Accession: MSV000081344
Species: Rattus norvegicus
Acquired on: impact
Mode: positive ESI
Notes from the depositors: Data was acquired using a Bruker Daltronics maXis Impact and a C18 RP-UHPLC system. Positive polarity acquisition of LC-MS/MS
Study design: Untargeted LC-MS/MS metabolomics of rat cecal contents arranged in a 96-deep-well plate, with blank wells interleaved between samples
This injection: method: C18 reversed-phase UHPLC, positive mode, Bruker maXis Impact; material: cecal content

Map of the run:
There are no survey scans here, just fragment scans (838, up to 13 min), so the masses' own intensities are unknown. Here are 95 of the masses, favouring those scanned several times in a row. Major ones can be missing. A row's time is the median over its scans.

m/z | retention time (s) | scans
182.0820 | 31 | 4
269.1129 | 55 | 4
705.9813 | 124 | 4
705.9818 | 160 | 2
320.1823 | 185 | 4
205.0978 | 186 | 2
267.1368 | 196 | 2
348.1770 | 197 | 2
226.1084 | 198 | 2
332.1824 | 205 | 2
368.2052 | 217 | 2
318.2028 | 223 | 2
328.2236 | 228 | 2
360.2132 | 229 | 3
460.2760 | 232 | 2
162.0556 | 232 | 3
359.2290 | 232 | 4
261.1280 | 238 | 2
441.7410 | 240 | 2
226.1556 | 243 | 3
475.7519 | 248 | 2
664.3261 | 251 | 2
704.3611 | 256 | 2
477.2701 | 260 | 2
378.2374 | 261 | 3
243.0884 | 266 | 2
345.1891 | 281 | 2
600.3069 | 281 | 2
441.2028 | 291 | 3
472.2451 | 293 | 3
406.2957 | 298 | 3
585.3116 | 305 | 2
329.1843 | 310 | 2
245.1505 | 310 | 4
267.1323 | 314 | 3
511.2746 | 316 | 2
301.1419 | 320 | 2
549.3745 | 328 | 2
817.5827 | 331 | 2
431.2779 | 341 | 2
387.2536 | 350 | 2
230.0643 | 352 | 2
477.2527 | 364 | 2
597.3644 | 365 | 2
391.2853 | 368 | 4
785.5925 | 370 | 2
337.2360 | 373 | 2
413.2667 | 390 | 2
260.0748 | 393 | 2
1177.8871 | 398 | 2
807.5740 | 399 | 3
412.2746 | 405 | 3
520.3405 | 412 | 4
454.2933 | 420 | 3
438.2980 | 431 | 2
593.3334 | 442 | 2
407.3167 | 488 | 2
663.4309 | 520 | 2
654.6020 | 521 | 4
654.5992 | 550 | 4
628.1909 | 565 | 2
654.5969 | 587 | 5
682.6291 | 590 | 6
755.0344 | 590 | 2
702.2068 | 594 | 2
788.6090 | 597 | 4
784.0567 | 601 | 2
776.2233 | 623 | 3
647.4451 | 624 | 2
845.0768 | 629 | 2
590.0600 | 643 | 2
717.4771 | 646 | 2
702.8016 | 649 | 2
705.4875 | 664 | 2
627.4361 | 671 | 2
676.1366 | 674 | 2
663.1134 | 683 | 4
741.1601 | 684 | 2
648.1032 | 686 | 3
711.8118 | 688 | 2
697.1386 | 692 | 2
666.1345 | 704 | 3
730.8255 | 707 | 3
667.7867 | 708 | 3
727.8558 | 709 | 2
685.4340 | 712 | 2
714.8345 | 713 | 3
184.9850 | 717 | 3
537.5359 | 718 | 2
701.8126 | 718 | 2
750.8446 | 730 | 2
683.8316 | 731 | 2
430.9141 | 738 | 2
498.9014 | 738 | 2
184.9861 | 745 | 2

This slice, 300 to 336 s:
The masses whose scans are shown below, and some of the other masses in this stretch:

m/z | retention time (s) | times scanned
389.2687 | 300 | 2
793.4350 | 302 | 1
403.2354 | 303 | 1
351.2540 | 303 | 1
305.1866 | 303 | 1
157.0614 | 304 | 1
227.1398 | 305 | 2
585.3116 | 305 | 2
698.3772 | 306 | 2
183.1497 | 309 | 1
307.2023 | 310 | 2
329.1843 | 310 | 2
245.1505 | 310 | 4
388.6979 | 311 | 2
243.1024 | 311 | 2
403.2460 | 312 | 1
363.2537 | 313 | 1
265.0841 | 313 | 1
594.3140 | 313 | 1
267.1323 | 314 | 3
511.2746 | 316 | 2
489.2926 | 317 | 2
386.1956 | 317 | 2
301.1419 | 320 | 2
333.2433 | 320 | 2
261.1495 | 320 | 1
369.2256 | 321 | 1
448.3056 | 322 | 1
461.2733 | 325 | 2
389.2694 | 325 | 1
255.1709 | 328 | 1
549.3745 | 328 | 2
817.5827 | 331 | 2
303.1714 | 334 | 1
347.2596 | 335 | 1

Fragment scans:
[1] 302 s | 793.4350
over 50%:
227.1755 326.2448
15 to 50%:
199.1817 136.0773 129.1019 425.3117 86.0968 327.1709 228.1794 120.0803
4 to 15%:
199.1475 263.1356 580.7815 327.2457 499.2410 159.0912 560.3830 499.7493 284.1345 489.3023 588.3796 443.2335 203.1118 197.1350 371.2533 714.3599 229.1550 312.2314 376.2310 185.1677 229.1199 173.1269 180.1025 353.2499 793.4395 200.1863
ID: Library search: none. No formula scored well. By mass alone: 159.0912 C10H11N2+, 120.0803 C8H10N+, 86.0968 C5H12N+. Possible markers: 120.0803 (phenylalanine immonium), 86.0968 (leucine or isoleucine immonium).

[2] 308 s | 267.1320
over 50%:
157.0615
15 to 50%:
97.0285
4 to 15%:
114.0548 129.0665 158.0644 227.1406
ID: Composition C11H20N2NaO4+; not identified further. This ion alone may not settle the call.
Peak formulas, by exact mass: 97.0285 C5H5O2+; 114.0548 C5H8NO2+; 129.0665 C5H9N2O2+; 157.0615 C6H9N2O3+; 227.1406 C11H19N2O3+ loss of HNaO

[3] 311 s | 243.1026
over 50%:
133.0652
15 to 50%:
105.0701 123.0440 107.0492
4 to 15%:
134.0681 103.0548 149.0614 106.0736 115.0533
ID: Putatively Equol (C15H14O3, [M+H]+): Oc1ccc(C2COc3cc(O)ccc3C2)cc1.
Peak formulas, by exact mass: 103.0548 C8H7+; 105.0701 C8H9+; 107.0492 C7H7O+ hydroxybenzyl; 123.0440 C7H7O2+; 133.0652 C9H9O+

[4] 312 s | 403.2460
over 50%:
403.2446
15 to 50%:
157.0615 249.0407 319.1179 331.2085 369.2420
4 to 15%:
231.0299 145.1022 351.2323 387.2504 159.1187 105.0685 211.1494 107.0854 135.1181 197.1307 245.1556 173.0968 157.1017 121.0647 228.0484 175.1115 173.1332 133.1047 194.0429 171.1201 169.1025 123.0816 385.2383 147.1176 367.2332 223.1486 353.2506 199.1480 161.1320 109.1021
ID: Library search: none. No formula scored well. By mass alone: 173.1332 C13H17+, 169.1025 C13H13+, 161.1320 C12H17+, 157.1017 C12H13+, 147.1176 C11H15+, 145.1022 C11H13+, 123.0816 C8H11O+, 109.1021 C8H13+, 107.0854 C8H11+.

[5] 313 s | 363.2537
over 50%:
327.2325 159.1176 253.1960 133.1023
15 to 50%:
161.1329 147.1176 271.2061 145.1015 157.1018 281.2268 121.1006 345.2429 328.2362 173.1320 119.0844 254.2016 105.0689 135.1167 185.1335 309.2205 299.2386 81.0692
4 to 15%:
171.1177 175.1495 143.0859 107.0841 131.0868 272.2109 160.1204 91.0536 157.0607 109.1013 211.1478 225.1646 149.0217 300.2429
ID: C22H35O4+; most likely C22H34O4 as [M+H]+. No structure assigned. Class: Steroids and steroid derivatives.
Peak formulas, by exact mass: 81.0692 C6H9+; 91.0536 C7H7+; 109.1013 C8H13+; 121.1006 C9H13+; 131.0868 C10H11+; 133.1023 C10H13+; 135.1167 C10H15+; 143.0859 C11H11+; 145.1015 C11H13+; 147.1176 C11H15+; 157.1018 C12H13+; 159.1176 C12H15+; 161.1329 C12H17+; 171.1177 C13H15+; 173.1320 C13H17+; 175.1495 C13H19+; 185.1335 C14H17+; 253.1960 C19H25+; 271.2061 C19H27O+ loss of C3H8O3; 281.2268 C21H29+; 299.2386 C21H31O+ loss of CH2O2 + H2O; 309.2205 C22H29O+ loss of 3 H2O; 327.2325 C22H31O2+ loss of 2 H2O; 345.2429 C22H33O3+ loss of H2O
Candidates, with the chance of each: Dinorhyocholic acid, CC(C(=O)O)C1CCC2C3C(O)C(O)C4CC(O)CCC4(C)C3CCC12C as [M+H-H2O]+ 0.12; CC1C(=O)OC2CC3C4CCC5CC(O)C(O)CC5(C)C4CCC3(C)C21 as [M+H]+ 0.09; CC(C(=O)O)C1CCC2C3CCC4CC(O)CCC4(C)C3C(=O)CC12C as [M+H]+ 0.08; Dinoravicholic acid, CC(C(=O)O)C1C(O)CC2C3C(O)CC4CC(O)CCC4(C)C3CCC21C as [M+H-H2O]+ 0.07; something else 0.64

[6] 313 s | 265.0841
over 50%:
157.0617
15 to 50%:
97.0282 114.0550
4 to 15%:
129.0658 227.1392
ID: Comes out with scan 3, and the two masses fit one molecule, C15H14O3, as [M+H]+ there and [M+Na]+ here. That would make the ion C15H14NaO3+.

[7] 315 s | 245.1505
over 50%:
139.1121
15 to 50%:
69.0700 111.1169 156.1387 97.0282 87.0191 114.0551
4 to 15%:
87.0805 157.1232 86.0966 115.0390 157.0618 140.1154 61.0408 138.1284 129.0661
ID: Tentatively 2-(carbamoylcarbamoyl)-2-ethyl-3-methylhexanoic acid, CCCC(C)C(CC)(C(=O)O)C(=O)NC(N)=O (C11H20N2O4, [M+H]+).
Peak formulas, by exact mass: 69.0700 C5H9+; 86.0966 C5H12N+; 87.0191 C2H3N2O2+; 87.0805 C5H11O+; 97.0282 C5H5O2+; 111.1169 C8H15+; 114.0551 C5H8NO2+; 115.0390 C5H7O3+; 129.0661 C5H9N2O2+; 138.1284 C9H16N+; 139.1121 C9H15O+; 156.1387 C9H18NO+ loss of C2H3NO3; 157.0618 C6H9N2O3+ loss of C5H12O; 157.1232 C9H17O2+ loss of C2H4N2O2
Candidates for C11H20N2O4 [M+H]+, with the chance of each: 2-(carbamoylcarbamoyl)-2-ethyl-3-methylhexanoic acid, CCCC(C)C(CC)(C(=O)O)C(=O)NC(N)=O 0.63; something else 0.37

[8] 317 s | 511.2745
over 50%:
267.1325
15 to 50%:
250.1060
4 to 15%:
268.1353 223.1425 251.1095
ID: Ion formula probably C22H40N4NaO8+.
Peak formulas, by exact mass: 223.1425 C10H20N2NaO2+; 250.1060 C11H17NNaO4+; 267.1325 C11H20N2NaO4+

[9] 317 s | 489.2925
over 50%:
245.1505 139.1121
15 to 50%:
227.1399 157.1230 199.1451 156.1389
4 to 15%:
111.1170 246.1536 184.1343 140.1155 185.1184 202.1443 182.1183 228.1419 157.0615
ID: Composition C22H41N4O8+; not identified further.
Peak formulas, by exact mass: 111.1170 C8H15+; 139.1121 C9H15O+; 156.1389 C9H18NO+; 157.0615 C6H9N2O3+; 157.1230 C9H17O2+; 182.1183 C10H16NO2+; 184.1343 C10H18NO2+; 185.1184 C10H17O3+; 199.1451 C10H19N2O2+; 202.1443 C10H20NO3+; 227.1399 C11H19N2O3+; 245.1505 C11H21N2O4+

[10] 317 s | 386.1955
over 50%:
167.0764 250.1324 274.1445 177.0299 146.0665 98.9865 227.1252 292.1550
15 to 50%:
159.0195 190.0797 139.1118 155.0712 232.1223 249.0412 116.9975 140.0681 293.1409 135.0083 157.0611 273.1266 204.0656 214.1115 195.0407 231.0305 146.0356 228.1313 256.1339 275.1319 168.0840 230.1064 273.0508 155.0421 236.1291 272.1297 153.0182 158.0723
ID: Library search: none. No formula scored well. By mass alone: 157.0611 C6H9N2O3+, 155.0712 C8H11O3+.

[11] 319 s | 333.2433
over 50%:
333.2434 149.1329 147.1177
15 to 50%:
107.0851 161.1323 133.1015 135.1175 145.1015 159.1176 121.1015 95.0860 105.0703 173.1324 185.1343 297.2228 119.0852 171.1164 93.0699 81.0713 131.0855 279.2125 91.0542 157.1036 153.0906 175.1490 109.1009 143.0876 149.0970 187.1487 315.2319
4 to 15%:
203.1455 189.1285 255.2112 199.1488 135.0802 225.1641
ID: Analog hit: 17beta-hydroxy-5beta-estran-3-one | CC12CCC3C4CCC(=O)CC4CCC3C1CCC2O | [M+H]+ | delta +56.0262 | +C3H4O. 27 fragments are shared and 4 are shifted. So [M+H]+ of C21H32O3. The formula is firmer than the structure.
Peak formulas, by exact mass: 91.0542 C7H7+; 93.0699 C7H9+; 95.0860 C7H11+; 105.0703 C8H9+; 107.0851 C8H11+; 109.1009 C8H13+; 119.0852 C9H11+; 121.1015 C9H13+; 131.0855 C10H11+; 133.1015 C10H13+; 135.0802 C9H11O+; 135.1175 C10H15+; 145.1015 C11H13+; 147.1177 C11H15+; 149.0970 C10H13O+; 149.1329 C11H17+; 153.0906 C9H13O2+; 159.1176 C12H15+; 161.1323 C12H17+; 171.1164 C13H15+; 173.1324 C13H17+; 175.1490 C13H19+; 187.1487 C14H19+; 189.1285 C13H17O+; 199.1488 C15H19+; 297.2228 C21H29O+ loss of 2 H2O; 315.2319 C21H31O2+ loss of H2O; 333.2434 precursor

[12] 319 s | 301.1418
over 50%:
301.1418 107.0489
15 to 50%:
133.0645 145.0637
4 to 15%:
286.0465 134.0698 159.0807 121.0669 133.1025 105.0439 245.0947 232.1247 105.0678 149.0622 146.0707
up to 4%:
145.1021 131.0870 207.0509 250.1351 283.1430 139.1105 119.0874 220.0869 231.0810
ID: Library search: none. No formula scored well. By mass alone: 146.0707 C8H8N3+, 145.1021 C11H13+.

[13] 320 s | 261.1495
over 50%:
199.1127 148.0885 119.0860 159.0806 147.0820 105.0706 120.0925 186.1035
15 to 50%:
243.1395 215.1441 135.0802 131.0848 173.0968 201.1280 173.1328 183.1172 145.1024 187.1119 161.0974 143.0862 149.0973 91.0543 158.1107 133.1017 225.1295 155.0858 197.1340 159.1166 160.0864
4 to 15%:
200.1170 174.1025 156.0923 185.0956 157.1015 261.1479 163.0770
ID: Composition C16H21O3+; not identified further.
Peak formulas, by exact mass: 91.0543 C7H7+; 105.0706 C8H9+; 119.0860 C9H11+; 133.1017 C10H13+; 135.0802 C9H11O+; 143.0862 C11H11+; 145.1024 C11H13+; 148.0885 C10H12O+•; 149.0973 C10H13O+; 155.0858 C12H11+; 157.1015 C12H13+; 159.0806 C11H11O+; 159.1166 C12H15+; 161.0974 C11H13O+; 173.0968 C12H13O+ loss of C4H8O2; 173.1328 C13H17+ loss of C3H4O3; 183.1172 C14H15+ loss of C2H6O3; 185.0956 C13H13O+ loss of C3H8O2; 186.1035 C13H14O+•; 187.1119 C13H15O+ loss of C3H6O2; 197.1340 C15H17+ loss of CH2O2 + H2O; 199.1127 C14H15O+ loss of C2H6O2; 201.1280 C14H17O+ loss of C2H4O2; 215.1441 C15H19O+ loss of CH2O2; 243.1395 C16H19O2+ loss of H2O; 261.1479 precursor

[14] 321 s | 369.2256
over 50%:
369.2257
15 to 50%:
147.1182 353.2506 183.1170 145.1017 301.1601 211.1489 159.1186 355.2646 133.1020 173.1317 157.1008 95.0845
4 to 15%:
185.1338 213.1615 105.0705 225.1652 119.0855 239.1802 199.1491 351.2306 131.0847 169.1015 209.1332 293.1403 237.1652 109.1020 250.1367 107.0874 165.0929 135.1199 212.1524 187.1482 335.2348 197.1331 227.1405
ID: Ion formula probably C18H34NaO6+. This ion alone may not settle the call.

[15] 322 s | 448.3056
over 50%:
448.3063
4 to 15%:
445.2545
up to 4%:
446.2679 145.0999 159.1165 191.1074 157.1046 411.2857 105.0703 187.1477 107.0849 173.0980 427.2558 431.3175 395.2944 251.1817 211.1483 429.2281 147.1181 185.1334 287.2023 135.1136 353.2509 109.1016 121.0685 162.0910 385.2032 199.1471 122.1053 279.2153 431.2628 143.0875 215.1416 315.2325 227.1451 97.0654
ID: Ion formula probably C26H42NO5+.

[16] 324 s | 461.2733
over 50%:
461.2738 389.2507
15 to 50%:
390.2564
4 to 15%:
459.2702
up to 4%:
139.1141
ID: C21H42NaO9+; most likely C21H42O9 as [M+Na]+. No structure assigned. This scan alone may not settle the call.
Peak formulas, by exact mass: 389.2507 C18H38NaO7+ loss of C3H4O2
Candidates for C21H42O9 [M+Na]+, with the chance of each: CCCCCCOCCOCCOCCOCCOCCOCCOCCC(=O)O 0.29; CC(O)COC(C)COC(C)COC(C)COC(C)COC(C)COCCC(=O)O 0.06; something else 0.65

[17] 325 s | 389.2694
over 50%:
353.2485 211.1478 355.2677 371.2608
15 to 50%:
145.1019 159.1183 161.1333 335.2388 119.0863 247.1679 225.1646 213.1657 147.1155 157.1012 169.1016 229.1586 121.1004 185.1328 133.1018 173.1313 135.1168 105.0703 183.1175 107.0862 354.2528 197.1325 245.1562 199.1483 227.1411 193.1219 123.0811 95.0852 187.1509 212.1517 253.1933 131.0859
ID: C24H37O4+; most likely C24H40O6 as [M+H-2H2O]+. No structure assigned. Class: Steroids and steroid derivatives.
Peak formulas, by exact mass: 95.0852 C7H11+; 105.0703 C8H9+; 107.0862 C8H11+; 119.0863 C9H11+; 123.0811 C8H11O+; 131.0859 C10H11+; 133.1018 C10H13+; 135.1168 C10H15+; 145.1019 C11H13+; 157.1012 C12H13+; 161.1333 C12H17+; 169.1016 C13H13+; 183.1175 C14H15+; 185.1328 C14H17+; 193.1219 C12H17O2+; 197.1325 C15H17+; 199.1483 C15H19+; 211.1478 C16H19+; 225.1646 C17H21+; 229.1586 C16H21O+; 335.2388 C24H31O+ loss of 3 H2O; 353.2485 C24H33O2+ loss of 2 H2O; 371.2608 C24H35O3+ loss of H2O
Candidates, with the chance of each: 3beta,7alpha,12alpha-Trihydroxychol-5-en-24-oic Acid, CC(CCC(=O)O)C1CCC2C3C(O)C=C4CC(O)CCC4(C)C3CC(O)C12C as [M+H-H2O]+ 0.11; CC(CCC(=O)O)C1CCC2C3C(O)C(O)C4CC(O)CCC4(C)C3CC(O)C12C as [M+H-2H2O]+ 0.05; CC(CCC(=O)O)C1CCC2C3C(=O)C(O)C4CC(O)CCC4(C)C3CCC12C as [M+H-H2O]+ 0.04; something else 0.80

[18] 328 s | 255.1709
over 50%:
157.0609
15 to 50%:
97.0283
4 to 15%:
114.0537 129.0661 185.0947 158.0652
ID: C13H23N2O3+; most likely C13H22N2O3 as [M+H]+. No structure assigned.
Peak formulas, by exact mass: 97.0283 C5H5O2+; 129.0661 C5H9N2O2+; 157.0609 C6H9N2O3+ loss of C7H14

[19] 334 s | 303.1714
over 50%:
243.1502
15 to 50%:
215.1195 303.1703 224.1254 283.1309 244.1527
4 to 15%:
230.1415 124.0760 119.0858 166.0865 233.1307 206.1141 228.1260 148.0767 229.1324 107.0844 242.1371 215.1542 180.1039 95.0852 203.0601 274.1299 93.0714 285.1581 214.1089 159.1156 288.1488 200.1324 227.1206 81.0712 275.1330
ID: C17H23N2O3+; most likely C17H22N2O3 as [M+H]+. No structure assigned.
Peak formulas, by exact mass: 95.0852 C7H11+; 119.0858 C9H11+; 124.0760 C7H10NO+; 148.0767 C9H10NO+; 166.0865 C9H12NO2+; 215.1195 C13H15N2O+ loss of C4H8O2; 215.1542 C14H19N2+ loss of C3H4O3; 228.1260 C14H16N2O+•; 230.1415 C14H18N2O+•; 243.1502 C15H19N2O+ loss of C2H4O2; 303.1703 precursor
Candidates for C17H22N2O3 [M+H]+, with the chance of each: CCC1=C(C)C(=O)NC1=Cc1[nH]c(C)c(CCC(=O)O)c1C 0.15; CCC1=C(CC)C(=Cc2[nH]cc(CCC(=O)O)c2C)NC1=O 0.05; CCC1=C(C)C(=O)NC1=Cc1cc(C)c(CCCC(=O)O)[nH]1 0.03; something else 0.77

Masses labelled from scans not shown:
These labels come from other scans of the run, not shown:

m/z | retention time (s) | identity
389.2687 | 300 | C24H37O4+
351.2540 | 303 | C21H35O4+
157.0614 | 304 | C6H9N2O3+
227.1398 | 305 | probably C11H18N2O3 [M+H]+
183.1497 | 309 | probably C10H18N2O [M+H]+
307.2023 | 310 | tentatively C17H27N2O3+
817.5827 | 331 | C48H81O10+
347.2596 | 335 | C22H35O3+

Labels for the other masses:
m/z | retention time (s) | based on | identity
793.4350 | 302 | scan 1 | unknown
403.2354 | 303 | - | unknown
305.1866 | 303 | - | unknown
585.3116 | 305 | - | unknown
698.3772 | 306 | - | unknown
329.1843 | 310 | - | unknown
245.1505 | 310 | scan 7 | tentatively 2-(carbamoylcarbamoyl)-2-ethyl-3-methylhexanoic acid, C11H20N2O4 [M+H]+
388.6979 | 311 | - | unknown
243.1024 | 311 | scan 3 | putatively Equol, C15H14O3 [M+H]+
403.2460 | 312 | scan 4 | unknown
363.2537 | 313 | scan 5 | probably C22H34O4 [M+H]+
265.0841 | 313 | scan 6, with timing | probably [M+Na]+ of the molecule that gives 243.1024 (putatively Equol)
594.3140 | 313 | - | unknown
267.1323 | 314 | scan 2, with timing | probably [M+Na]+ of the molecule that gives 245.1505 (C11H20N2O4)
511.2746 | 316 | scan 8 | tentatively C22H40N4NaO8+
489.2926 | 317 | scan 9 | C22H41N4O8+
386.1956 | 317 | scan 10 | unknown
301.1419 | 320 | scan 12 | unknown
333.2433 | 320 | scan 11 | probably C21H32O3 [M+H]+
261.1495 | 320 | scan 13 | C16H21O3+
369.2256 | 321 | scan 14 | tentatively C18H34NaO6+
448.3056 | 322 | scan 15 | tentatively C26H42NO5+
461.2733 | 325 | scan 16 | probably C21H42O9 [M+Na]+
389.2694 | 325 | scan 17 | probably C24H40O6 [M+H-2H2O]+
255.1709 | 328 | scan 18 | probably C13H22N2O3 [M+H]+
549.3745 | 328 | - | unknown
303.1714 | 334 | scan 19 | probably C17H22N2O3 [M+H]+

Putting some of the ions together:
- At 310 s, 2 masses probably come from one molecule, tentatively 2-(carbamoylcarbamoyl)-2-ethyl-3-methylhexanoic acid (C11H20N2O4): 245.1505 [M+H]+ and 267.1323 [M+Na]+.
- At 311 s, 2 masses probably come from one molecule, putatively Equol (C15H14O3): 243.1024 [M+H]+ and 265.0841 [M+Na]+.